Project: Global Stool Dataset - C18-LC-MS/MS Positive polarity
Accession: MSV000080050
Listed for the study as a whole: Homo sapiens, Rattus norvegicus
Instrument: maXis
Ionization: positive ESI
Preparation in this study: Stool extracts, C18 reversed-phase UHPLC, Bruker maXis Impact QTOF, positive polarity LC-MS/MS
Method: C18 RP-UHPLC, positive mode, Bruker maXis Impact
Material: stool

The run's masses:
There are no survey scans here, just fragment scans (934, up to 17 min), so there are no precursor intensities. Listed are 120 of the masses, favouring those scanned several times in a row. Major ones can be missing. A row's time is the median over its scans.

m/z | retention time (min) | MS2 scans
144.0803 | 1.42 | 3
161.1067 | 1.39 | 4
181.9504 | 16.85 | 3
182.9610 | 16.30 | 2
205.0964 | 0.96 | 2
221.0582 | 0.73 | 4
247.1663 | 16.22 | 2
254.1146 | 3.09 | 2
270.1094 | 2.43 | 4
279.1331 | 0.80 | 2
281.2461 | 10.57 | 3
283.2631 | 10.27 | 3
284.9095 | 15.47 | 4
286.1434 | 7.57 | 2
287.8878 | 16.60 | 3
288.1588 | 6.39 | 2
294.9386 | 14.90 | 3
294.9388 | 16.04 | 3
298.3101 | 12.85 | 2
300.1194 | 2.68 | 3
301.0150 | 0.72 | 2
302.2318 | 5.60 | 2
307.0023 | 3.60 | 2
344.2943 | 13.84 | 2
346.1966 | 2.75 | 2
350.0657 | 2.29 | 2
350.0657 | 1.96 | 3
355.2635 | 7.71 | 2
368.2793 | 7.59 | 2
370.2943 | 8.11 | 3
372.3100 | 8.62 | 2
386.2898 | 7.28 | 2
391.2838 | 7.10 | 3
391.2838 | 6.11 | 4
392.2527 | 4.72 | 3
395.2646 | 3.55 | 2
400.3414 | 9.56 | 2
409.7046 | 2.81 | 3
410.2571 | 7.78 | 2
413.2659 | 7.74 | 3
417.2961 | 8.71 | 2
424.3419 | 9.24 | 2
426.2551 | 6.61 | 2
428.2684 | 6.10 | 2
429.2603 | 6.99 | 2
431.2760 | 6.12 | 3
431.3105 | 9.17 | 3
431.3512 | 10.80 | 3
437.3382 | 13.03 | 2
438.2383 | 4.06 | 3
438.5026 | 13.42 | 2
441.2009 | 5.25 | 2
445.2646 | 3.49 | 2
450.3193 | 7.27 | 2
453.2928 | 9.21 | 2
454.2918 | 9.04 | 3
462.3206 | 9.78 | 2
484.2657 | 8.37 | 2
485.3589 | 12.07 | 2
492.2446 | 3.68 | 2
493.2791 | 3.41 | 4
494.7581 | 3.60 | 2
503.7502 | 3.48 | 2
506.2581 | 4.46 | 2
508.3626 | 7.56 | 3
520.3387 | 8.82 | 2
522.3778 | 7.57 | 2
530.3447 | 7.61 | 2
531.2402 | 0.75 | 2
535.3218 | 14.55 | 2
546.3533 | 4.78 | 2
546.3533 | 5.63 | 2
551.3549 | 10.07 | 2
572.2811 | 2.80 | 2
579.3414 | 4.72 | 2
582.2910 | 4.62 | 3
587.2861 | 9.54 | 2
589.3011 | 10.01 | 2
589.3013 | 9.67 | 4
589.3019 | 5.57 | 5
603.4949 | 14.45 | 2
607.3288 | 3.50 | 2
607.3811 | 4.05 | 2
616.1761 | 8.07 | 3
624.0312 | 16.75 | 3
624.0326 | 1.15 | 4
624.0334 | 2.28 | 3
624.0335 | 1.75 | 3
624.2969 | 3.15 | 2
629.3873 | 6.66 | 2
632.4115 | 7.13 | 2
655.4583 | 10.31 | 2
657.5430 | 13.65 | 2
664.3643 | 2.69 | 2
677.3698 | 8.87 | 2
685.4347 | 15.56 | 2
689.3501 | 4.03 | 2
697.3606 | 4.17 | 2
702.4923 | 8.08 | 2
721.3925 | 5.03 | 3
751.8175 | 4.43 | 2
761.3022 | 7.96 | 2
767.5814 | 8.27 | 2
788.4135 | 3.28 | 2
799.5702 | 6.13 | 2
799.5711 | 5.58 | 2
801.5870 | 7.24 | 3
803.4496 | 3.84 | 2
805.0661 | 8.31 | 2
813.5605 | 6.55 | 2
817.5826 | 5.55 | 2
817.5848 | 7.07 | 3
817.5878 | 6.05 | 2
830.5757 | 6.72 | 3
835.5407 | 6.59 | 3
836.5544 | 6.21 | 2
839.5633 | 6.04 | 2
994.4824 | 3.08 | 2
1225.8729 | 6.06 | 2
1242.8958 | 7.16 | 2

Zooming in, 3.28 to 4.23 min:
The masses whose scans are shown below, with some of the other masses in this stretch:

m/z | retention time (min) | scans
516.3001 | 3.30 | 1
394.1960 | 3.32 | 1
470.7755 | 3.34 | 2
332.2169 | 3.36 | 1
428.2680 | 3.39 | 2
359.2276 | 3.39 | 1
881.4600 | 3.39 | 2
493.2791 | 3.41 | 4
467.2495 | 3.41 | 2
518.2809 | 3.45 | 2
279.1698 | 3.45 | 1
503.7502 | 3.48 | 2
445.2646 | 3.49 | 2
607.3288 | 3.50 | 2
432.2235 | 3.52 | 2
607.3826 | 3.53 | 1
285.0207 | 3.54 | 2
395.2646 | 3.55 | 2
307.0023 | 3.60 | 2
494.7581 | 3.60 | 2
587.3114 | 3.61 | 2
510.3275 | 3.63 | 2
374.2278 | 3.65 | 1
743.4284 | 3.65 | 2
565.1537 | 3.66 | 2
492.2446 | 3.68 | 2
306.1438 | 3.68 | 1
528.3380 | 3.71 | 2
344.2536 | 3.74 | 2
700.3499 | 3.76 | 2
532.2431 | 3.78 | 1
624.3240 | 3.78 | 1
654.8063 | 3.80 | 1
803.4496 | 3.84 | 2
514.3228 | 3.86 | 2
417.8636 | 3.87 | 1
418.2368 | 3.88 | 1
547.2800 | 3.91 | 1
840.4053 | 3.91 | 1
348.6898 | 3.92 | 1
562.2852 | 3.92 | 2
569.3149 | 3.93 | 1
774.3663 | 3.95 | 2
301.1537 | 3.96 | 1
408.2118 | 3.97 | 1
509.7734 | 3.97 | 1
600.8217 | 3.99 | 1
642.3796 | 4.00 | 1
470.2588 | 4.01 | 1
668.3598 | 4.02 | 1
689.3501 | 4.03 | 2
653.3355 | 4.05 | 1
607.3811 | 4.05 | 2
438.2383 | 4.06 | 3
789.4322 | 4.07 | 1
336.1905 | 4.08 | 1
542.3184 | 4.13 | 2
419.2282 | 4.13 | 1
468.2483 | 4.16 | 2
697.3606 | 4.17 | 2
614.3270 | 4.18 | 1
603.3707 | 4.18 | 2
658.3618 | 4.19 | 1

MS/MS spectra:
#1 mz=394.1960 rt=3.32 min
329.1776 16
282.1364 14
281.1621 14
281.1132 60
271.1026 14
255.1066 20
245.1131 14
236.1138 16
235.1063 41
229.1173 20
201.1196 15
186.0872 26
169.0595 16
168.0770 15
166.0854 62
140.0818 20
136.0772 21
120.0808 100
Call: Best ion formula, uncertain: C19H28N3O6+.
Peaks: 282.1364 C17H18N2O2+•; 281.1621 C18H21N2O+; 281.1132 C13H17N2O5+; 271.1026 C12H17NO6+•; 245.1131 C10H17N2O5+; 236.1138 C12H16N2O3+•; 235.1063 C12H15N2O3+; 229.1173 C10H17N2O4+; 186.0872 C7H12N3O3+; 169.0595 C7H9N2O3+; 168.0770 C7H10N3O2+; 166.0854 C9H12NO2+; 140.0818 C6H10N3O+; 120.0808 C8H10N+
Structure candidates for C19H27N3O6 [M+H]+, most likely first: Leu-Asp-Phe, CC(C)CC(N)C(=O)NC(CC(=O)O)C(=O)NC(Cc1ccccc1)C(=O)O (8%); Glu-Val-Phe, CC(C)C(NC(=O)C(N)CCC(=O)O)C(=O)NC(Cc1ccccc1)C(=O)O (6%); Ile-Asp-Phe, CCC(C)C(N)C(=O)NC(CC(=O)O)C(=O)NC(Cc1ccccc1)C(=O)O (6%); Asp-Leu-Phe, CC(C)CC(NC(=O)C(N)CC(=O)O)C(=O)NC(Cc1ccccc1)C(=O)O (6%); none of these (74%)

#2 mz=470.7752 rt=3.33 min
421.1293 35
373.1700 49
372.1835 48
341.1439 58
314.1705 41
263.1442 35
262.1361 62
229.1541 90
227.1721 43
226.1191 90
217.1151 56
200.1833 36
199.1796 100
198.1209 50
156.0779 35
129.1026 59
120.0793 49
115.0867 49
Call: Fragments with one fitting formula: 129.1026 C6H13N2O+, 115.0867 C5H11N2O+.

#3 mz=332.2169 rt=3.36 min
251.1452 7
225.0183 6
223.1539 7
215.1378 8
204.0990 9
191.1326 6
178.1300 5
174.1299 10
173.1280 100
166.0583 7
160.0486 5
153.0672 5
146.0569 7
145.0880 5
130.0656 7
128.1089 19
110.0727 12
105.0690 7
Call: Ion C15H30N3O5+, likely [M+H]+ of C15H29N3O5; structure open. Class: Carboxylic acids and derivatives. A better scan would help confirm this.
Peaks: 223.1539 C10H23O5+; 215.1378 C10H19N2O3+; 173.1280 C8H17N2O2+; 130.0656 C9H8N+; 105.0690 C8H9+

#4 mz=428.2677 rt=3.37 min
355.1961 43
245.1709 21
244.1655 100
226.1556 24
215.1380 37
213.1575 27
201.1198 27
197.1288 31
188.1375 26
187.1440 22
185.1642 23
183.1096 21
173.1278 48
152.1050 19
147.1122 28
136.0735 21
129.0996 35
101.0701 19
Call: Fragments with one fitting formula: 101.0701 C4H9N2O+.

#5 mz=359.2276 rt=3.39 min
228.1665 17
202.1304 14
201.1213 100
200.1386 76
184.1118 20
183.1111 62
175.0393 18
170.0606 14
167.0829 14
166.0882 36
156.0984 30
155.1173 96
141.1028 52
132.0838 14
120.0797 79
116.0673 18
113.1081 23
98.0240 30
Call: [M+H]+ of C16H30N4O5; a weak lead is Asn-Ile-Leu, CCC(C)C(NC(=O)C(N)CC(N)=O)C(=O)NC(CC(C)C)C(=O)O or something close to it.
Peaks: 201.1213 C9H17N2O3+; 200.1386 C9H18N3O2+; 183.1111 C9H15N2O2+; 175.0393 C10H7O3+; 170.0606 C11H8NO+; 155.1173 C8H15N2O+; 141.1028 C7H13N2O+; 120.0797 C8H10N+; 98.0240 C4H4NO2+

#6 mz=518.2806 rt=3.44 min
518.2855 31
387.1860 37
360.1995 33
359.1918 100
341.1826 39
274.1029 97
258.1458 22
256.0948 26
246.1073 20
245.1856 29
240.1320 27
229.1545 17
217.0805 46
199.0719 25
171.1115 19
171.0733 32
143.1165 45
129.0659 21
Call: Best ion formula, uncertain: C22H40N5O9+.
Peaks: 518.2855 C22H40N5O9+ precursor; 387.1860 C16H27N4O7+; 360.1995 C17H30NO7+; 359.1918 C15H27N4O6+; 274.1029 C10H16N3O6+; 256.0948 C15H14NO3+; 246.1073 C9H16N3O5+; 245.1856 C12H25N2O3+; 240.1320 C11H18N3O3+; 229.1545 C11H21N2O3+; 217.0805 C8H13N2O5+; 199.0719 C8H11N2O4+; 171.1115 C8H15N2O2+; 171.0733 C5H9N5O2+•; 143.1165 C7H15N2O+; 129.0659 C5H9N2O2+

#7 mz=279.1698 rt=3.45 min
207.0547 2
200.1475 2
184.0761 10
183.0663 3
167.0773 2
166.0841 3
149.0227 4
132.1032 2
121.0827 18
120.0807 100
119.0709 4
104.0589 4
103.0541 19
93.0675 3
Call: [M+H]+ of C15H22N2O3; a weak lead is 2-[[(2S)-2-amino-3-phenylpropanoyl]amino]hexanoic acid, CCCCC(NC(=O)C(N)Cc1ccccc1)C(=O)O or something close to it.
Peaks: 184.0761 C12H10NO+; 120.0807 C8H10N+; 103.0541 C8H7+

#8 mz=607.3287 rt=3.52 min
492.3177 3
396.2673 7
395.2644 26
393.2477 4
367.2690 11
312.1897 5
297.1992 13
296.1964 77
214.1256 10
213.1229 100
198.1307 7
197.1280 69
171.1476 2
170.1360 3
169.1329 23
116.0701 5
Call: Ion C25H47N6O11+, likely [M+H]+ of C25H46N6O11; structure open. A better scan would help confirm this.
Peaks: 312.1897 C15H26N3O4+; 296.1964 C15H26N3O3+; 213.1229 C10H17N2O3+; 197.1280 C10H17N2O2+; 169.1329 C9H17N2O+; 116.0701 C5H10NO2+

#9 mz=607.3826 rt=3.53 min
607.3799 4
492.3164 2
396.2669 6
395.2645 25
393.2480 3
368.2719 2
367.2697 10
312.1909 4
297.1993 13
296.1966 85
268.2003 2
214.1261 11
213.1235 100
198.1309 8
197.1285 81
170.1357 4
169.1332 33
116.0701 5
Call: [M+H]+ of C30H50N6O7; a weak lead is CC(C)C(NC(=O)C1CCCN1)C(=O)NC(C(=O)NC(C(=O)N1CCCC1C(=O)N1CCCC1C(=O)O)C(C)C)C(C)C or something close to it. Class: Polypeptides.
Peaks: 607.3799 C30H51N6O7+ precursor; 395.2645 C20H35N4O4+; 296.1966 C15H26N3O3+; 213.1235 C10H17N2O3+; 197.1285 C10H17N2O2+; 169.1332 C9H17N2O+; 116.0701 C5H10NO2+
Structure candidates for C30H50N6O7 [M+H]+, most likely first: CC(C)C(NC(=O)C1CCCN1)C(=O)NC(C(=O)NC(C(=O)N1CCCC1C(=O)N1CCCC1C(=O)O)C(C)C)C(C)C (38%); CC(C)C(N)C(=O)N1CCCC1C(=O)NC(C(=O)NC(C(=O)N1CCCC1C(=O)N1CCCC1C(=O)O)C(C)C)C(C)C (in silico) (4%); none of these (58%)

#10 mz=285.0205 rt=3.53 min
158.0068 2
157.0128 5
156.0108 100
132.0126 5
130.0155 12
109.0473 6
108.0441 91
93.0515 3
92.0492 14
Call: Neutral formula C10H9ClN4O2S ([M+H]+); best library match Sulfachloropyridazine, SMILES Nc1ccc(S(=O)(=O)Nc2ccc(Cl)nn2)cc1. Alternative with the same formula: Sulfaclozine (Nc1ccc(S(=O)(=O)Nc2cncc(Cl)n2)cc1). Class: Benzene and substituted derivatives.
Peaks: 156.0108 C6H6NO2S+; 130.0155 C4H5ClN3+; 108.0441 C6H6NO+; 92.0492 C6H6N+

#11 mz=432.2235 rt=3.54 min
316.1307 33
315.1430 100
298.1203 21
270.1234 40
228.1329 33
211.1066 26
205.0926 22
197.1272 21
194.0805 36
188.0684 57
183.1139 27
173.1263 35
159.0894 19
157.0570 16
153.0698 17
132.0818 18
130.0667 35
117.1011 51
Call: Likely CC(C)C(N)C(=O)NC(CCC(N)=O)C(=O)NC(Cc1c[nH]c2ccccc12)C(=O)O or a close isomer (C21H29N5O5, [M+H]+).
Peaks: 315.1430 C16H19N4O3+; 270.1234 C15H16N3O2+; 228.1329 C10H18N3O3+; 211.1066 C10H15N2O3+; 205.0926 C6H13N4O4+; 197.1272 C10H17N2O2+; 194.0805 C10H12NO3+; 153.0698 C12H9+; 117.1011 C5H13N2O+

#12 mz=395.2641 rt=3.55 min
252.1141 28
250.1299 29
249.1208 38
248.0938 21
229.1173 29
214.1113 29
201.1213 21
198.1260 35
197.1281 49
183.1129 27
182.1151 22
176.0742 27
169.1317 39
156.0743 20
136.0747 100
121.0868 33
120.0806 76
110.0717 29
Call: Fragments with one fitting formula: 120.0806 C8H10N+. Possible markers: 120.0806 (phenylalanine immonium). Ranked ion formulas (unconfirmed): C20H35N4O4+ 0.10.

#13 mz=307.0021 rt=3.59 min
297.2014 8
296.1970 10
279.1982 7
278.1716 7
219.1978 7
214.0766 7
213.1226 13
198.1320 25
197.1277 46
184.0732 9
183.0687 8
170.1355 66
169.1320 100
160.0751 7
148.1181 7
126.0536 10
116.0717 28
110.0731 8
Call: Comes out with scan 10, and together they fit one molecule, C10H9ClN4O2S, as [M+H]+ there and [M+Na]+ here. The ion is then C10H9ClN4NaO2S+.

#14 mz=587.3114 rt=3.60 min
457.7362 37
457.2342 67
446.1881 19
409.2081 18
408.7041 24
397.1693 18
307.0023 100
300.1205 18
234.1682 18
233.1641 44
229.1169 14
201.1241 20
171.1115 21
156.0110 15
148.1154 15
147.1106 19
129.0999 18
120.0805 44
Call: Fragments with one fitting formula: 120.0805 C8H10N+. Possible markers: 120.0805 (phenylalanine immonium).

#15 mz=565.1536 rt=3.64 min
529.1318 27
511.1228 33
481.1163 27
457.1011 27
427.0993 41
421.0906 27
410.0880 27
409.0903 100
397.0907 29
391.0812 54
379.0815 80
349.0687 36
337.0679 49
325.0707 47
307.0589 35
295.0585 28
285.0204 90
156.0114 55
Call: Ion formula C26H29O14+; adduct and structure open.

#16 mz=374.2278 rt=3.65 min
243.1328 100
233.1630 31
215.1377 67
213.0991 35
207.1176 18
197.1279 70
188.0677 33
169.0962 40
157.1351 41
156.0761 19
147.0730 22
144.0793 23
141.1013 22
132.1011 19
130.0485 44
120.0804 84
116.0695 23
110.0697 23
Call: Best ion formula, uncertain: C17H32N3O6+.
Peaks: 243.1328 C11H19N2O4+; 233.1630 C14H21N2O+; 215.1377 C10H19N2O3+; 213.0991 C10H15NO4+•; 197.1279 C10H17N2O2+; 169.0962 C8H13N2O2+; 156.0761 C6H10N3O2+; 144.0793 C10H10N+; 141.1013 C7H13N2O+; 132.1011 C6H14NO2+; 130.0485 C5H8NO3+; 120.0804 C8H10N+; 116.0695 C5H10NO2+; 110.0697 C5H8N3+
Structure candidates for C17H31N3O6 [M+H]+, most likely first: CC(C)CC(NC(=O)C(CC(C)C)NC(=O)CCC(N)C(=O)O)C(=O)O (5%); Glu-Ile-Leu, CCC(C)C(NC(=O)C(N)CCC(=O)O)C(=O)NC(CC(C)C)C(=O)O (4%); Glu-Leu-Leu, CC(C)CC(NC(=O)C(CC(C)C)NC(=O)C(N)CCC(=O)O)C(=O)O (4%); none of these (87%)

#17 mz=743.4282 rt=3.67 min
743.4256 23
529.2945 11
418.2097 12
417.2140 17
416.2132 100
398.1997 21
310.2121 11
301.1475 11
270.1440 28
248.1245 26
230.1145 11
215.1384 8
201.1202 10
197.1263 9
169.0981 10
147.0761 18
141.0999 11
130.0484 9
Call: Ion C33H59N8O11+, likely [M+H]+ of C33H58N8O11; structure open.
Peaks: 743.4256 C33H59N8O11+ precursor; 310.2121 C16H28N3O3+; 230.1145 C10H12N7+; 215.1384 C10H19N2O3+; 147.0761 C5H11N2O3+; 130.0484 C5H8NO3+

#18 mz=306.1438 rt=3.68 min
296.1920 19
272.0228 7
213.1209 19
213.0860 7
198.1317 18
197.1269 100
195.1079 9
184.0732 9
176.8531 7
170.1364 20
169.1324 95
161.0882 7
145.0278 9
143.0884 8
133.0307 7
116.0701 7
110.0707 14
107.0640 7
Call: Fragments with one fitting formula: 116.0701 C5H10NO2+. Ranked ion formulas (unconfirmed): C15H20N3O4+ 0.33.

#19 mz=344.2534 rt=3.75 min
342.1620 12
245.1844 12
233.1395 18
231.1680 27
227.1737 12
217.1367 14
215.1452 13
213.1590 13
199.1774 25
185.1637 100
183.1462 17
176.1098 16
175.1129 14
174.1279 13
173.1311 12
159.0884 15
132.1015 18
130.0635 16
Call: Best ion formula, uncertain: C17H34N3O4+. A better scan would help confirm this.
Peaks: 245.1844 C12H25N2O3+ (C5H9NO lost); 233.1395 C14H19NO2+•; 231.1680 C11H23N2O3+; 227.1737 C12H23N2O2+; 213.1590 C11H21N2O2+; 185.1637 C10H21N2O+; 174.1279 C12H16N+; 173.1311 C13H17+; 132.1015 C6H14NO2+; 130.0635 C9H8N+
Structure candidates for C17H33N3O4 [M+H]+, most likely first: Val-Ile-Ile, CCC(C)C(NC(=O)C(NC(=O)C(N)C(C)C)C(C)CC)C(=O)O (10%); Val-Ile-Leu, CCC(C)C(NC(=O)C(N)C(C)C)C(=O)NC(CC(C)C)C(=O)O (6%); Ile-Val-Leu, CCC(C)C(N)C(=O)NC(C(=O)NC(CC(C)C)C(=O)O)C(C)C (4%); Val-Leu-Ile, CCC(C)C(NC(=O)C(CC(C)C)NC(=O)C(N)C(C)C)C(=O)O (4%); Ile-Val-Ile, CCC(C)C(N)C(=O)NC(C(=O)NC(C(=O)O)C(C)CC)C(C)C (3%); none of these (73%)

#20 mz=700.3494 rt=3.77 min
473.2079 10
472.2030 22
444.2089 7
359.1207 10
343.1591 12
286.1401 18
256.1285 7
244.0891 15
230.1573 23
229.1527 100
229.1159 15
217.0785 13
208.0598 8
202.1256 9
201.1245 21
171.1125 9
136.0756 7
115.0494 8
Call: Best ion formula, uncertain: C30H50N7O12+.
Peaks: 472.2030 C19H30N5O9+; 229.1527 C11H21N2O3+; 201.1245 C12H15N3+•; 171.1125 C8H15N2O2+; 136.0756 C8H10NO+; 115.0494 C4H7N2O2+

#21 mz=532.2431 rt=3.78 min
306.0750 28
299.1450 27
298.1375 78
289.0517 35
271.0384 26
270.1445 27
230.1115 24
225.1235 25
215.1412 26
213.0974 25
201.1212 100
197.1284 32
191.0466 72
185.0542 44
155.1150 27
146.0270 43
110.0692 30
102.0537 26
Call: Fragments with one fitting formula: 102.0537 C4H8NO2+.

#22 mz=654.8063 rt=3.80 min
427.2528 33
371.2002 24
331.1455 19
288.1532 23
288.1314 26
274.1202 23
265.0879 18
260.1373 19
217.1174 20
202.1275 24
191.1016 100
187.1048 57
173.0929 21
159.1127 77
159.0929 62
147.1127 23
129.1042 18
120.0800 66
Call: Fragments with one fitting formula: 120.0800 C8H10N+. Possible markers: 120.0800 (phenylalanine immonium).

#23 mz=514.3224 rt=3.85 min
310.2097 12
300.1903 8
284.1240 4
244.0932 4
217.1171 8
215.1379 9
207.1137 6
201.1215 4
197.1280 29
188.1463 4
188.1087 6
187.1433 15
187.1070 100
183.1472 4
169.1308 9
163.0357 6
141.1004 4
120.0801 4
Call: Ion C24H44N5O7+, likely [M+H]+ of C24H43N5O7; structure open.
Peaks: 310.2097 C16H28N3O3+; 300.1903 C14H26N3O4+; 284.1240 C12H18N3O5+; 217.1171 C9H17N2O4+; 215.1379 C10H19N2O3+; 197.1280 C10H17N2O2+; 187.1433 C9H19N2O2+; 187.1070 C8H15N2O3+

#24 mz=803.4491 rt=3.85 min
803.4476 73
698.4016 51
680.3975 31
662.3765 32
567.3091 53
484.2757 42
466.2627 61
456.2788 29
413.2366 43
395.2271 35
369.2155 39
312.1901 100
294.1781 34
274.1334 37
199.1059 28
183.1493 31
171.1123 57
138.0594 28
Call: Ion C35H63N8O13+, likely [M+H]+ of C35H62N8O13; structure open. Class: Polypeptides. A better scan would help confirm this.
Peaks: 803.4476 C35H63N8O13+ precursor; 199.1059 C9H15N2O3+; 183.1493 C10H19N2O+; 171.1123 C8H15N2O2+

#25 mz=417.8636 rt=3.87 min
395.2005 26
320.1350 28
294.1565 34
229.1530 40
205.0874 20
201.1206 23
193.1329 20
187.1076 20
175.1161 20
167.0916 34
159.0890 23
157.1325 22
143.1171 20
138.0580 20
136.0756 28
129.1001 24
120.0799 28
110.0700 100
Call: Fragments with one fitting formula: 120.0799 C8H10N+. Possible markers: 120.0799 (phenylalanine immonium).

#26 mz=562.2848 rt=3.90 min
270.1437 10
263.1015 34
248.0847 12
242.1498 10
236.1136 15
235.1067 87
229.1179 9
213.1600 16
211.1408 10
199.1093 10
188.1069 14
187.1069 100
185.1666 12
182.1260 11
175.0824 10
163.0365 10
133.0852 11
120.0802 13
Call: Fragments with one fitting formula: 120.0802 C8H10N+.

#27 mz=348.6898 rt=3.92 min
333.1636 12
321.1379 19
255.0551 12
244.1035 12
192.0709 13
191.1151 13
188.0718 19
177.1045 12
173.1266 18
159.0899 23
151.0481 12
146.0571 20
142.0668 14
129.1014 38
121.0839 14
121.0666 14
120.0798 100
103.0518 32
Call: Fragments with one fitting formula: 120.0798 C8H10N+. Possible markers: 120.0798 (phenylalanine immonium).

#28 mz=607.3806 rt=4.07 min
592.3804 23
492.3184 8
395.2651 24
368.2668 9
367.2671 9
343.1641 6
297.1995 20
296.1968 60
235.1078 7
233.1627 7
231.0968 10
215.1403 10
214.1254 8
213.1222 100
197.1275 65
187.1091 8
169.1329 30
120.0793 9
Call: [M+H]+ of C30H50N6O7; a weak lead is CC(C)C(NC(=O)C1CCCN1)C(=O)NC(C(=O)NC(C(=O)N1CCCC1C(=O)N1CCCC1C(=O)O)C(C)C)C(C)C or something close to it. Class: Polypeptides.
Peaks: 343.1641 C19H23N2O4+; 296.1968 C15H26N3O3+; 235.1078 C12H15N2O3+; 215.1403 C13H17N3+•; 213.1222 C10H17N2O3+; 197.1275 C10H17N2O2+; 169.1329 C9H17N2O+; 120.0793 C8H10N+
Structure candidates for C30H50N6O7 [M+H]+, most likely first: CC(C)C(NC(=O)C1CCCN1)C(=O)NC(C(=O)NC(C(=O)N1CCCC1C(=O)N1CCCC1C(=O)O)C(C)C)C(C)C (48%); CC(C)C(N)C(=O)N1CCCC1C(=O)NC(C(=O)NC(C(=O)N1CCCC1C(=O)N1CCCC1C(=O)O)C(C)C)C(C)C (in silico) (4%); none of these (48%)

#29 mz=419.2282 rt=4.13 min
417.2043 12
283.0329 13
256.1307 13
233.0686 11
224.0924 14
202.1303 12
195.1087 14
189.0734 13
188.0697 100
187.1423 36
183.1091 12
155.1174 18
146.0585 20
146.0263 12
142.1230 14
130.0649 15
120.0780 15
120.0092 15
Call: Ion C21H31N4O5+, likely [M+H]+ of C21H30N4O5; structure open.
Peaks: 233.0686 C12H11NO4+•; 224.0924 C11H14NO4+; 195.1087 C5H15N4O4+; 188.0697 C11H10NO2+; 187.1423 C9H19N2O2+; 183.1091 C4H15N4O4+; 155.1174 C8H15N2O+; 146.0585 C9H8NO+; 142.1230 C8H16NO+; 130.0649 C9H8N+

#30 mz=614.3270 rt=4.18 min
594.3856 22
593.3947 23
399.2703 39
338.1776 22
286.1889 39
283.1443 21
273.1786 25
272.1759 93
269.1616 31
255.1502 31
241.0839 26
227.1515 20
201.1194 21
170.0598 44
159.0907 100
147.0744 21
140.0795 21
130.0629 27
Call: Fragments with one fitting formula: 159.0907 C10H11N2+. Possible markers: 159.0907 (tryptophan immonium).

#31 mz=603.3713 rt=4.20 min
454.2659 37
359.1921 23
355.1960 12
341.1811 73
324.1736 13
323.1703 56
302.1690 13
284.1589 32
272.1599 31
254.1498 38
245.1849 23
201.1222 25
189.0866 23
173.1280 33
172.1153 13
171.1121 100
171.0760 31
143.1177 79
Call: Ion C27H51N6O9+, likely [M+H]+ of C27H50N6O9; structure open.
Peaks: 359.1921 C15H27N4O6+; 302.1690 C13H24N3O5+; 284.1589 C13H22N3O4+; 272.1599 C12H22N3O4+; 254.1498 C12H20N3O3+; 245.1849 C12H25N2O3+; 201.1222 C9H17N2O3+; 173.1280 C8H17N2O2+; 171.1121 C8H15N2O2+; 171.0760 C7H11N2O3+; 143.1177 C7H15N2O+

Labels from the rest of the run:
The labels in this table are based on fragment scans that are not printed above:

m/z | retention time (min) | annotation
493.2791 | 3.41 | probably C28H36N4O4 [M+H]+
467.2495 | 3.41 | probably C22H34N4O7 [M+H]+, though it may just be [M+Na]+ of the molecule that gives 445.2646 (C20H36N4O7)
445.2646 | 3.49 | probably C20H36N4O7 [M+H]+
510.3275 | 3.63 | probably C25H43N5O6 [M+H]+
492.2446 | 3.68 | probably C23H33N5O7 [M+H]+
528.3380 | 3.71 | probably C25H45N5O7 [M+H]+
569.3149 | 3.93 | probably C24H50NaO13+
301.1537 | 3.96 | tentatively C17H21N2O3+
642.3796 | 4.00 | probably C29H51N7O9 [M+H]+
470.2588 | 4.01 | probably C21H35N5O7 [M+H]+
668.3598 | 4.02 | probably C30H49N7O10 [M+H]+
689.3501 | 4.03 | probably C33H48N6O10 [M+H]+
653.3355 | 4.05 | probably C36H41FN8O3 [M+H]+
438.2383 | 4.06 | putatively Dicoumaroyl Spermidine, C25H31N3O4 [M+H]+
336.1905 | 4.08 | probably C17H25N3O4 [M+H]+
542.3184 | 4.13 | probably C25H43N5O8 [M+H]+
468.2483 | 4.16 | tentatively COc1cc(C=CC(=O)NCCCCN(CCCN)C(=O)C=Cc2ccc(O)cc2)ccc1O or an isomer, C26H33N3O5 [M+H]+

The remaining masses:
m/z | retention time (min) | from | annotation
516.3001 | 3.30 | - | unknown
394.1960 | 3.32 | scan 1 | tentatively C19H28N3O6+
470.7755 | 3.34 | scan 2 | unknown
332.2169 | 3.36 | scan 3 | probably C15H29N3O5 [M+H]+
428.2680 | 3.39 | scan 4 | unknown
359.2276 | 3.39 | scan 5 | tentatively Asn-Ile-Leu or an isomer, C16H30N4O5 [M+H]+
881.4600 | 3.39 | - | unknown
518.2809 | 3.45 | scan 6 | tentatively C22H40N5O9+
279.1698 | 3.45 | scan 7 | tentatively 2-[[(2S)-2-amino-3-phenylpropanoyl]amino]hexanoic acid or an isomer, C15H22N2O3 [M+H]+
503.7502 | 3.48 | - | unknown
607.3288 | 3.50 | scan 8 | probably C25H46N6O11 [M+H]+
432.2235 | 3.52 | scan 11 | likely CC(C)C(N)C(=O)NC(CCC(N)=O)C(=O)NC(Cc1c[nH]c2ccccc12)C(=O)O or an isomer, C21H29N5O5 [M+H]+
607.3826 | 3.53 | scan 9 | tentatively CC(C)C(NC(=O)C1CCCN1)C(=O)NC(C(=O)NC(C(=O)N1CCCC1C(=O)N1CCCC1C(=O)O)C(C)C)C(C)C or an isomer, C30H50N6O7 [M+H]+
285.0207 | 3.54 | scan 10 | putatively Sulfachloropyridazine or an isomer, C10H9ClN4O2S [M+H]+, often an added standard
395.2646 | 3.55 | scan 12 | unknown
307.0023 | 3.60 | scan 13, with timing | probably [M+Na]+ of the molecule that gives 285.0207 (putatively Sulfachloropyridazine or an isomer), often an added standard
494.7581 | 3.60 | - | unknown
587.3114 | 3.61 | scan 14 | unknown
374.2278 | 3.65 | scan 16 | tentatively C17H32N3O6+
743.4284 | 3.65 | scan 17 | probably C33H58N8O11 [M+H]+
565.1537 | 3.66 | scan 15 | probably C26H29O14+
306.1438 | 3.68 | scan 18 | unknown
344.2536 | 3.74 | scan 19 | tentatively C17H34N3O4+
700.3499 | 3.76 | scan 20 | tentatively C30H50N7O12+
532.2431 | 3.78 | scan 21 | unknown
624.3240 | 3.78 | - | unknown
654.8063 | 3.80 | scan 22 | unknown
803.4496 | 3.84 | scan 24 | probably C35H62N8O13 [M+H]+
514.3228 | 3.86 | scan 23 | probably C24H43N5O7 [M+H]+
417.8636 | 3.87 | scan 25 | unknown
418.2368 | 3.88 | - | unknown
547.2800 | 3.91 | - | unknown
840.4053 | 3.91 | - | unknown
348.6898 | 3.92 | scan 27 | unknown
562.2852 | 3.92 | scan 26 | unknown
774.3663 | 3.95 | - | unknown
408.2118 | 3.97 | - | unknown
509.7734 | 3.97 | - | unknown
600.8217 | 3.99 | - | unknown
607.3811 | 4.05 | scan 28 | tentatively CC(C)C(NC(=O)C1CCCN1)C(=O)NC(C(=O)NC(C(=O)N1CCCC1C(=O)N1CCCC1C(=O)O)C(C)C)C(C)C or an isomer, C30H50N6O7 [M+H]+
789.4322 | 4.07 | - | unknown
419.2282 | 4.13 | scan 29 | probably C21H30N4O5 [M+H]+
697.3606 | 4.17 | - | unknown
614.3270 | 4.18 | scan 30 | unknown
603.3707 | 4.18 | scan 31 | probably C27H50N6O9 [M+H]+
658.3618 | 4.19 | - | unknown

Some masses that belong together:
- At 3.54 min, 2 masses probably come from one molecule, putatively Sulfachloropyridazine or an isomer (C10H9ClN4O2S), often an added standard: 285.0207 [M+H]+ and 307.0023 [M+Na]+.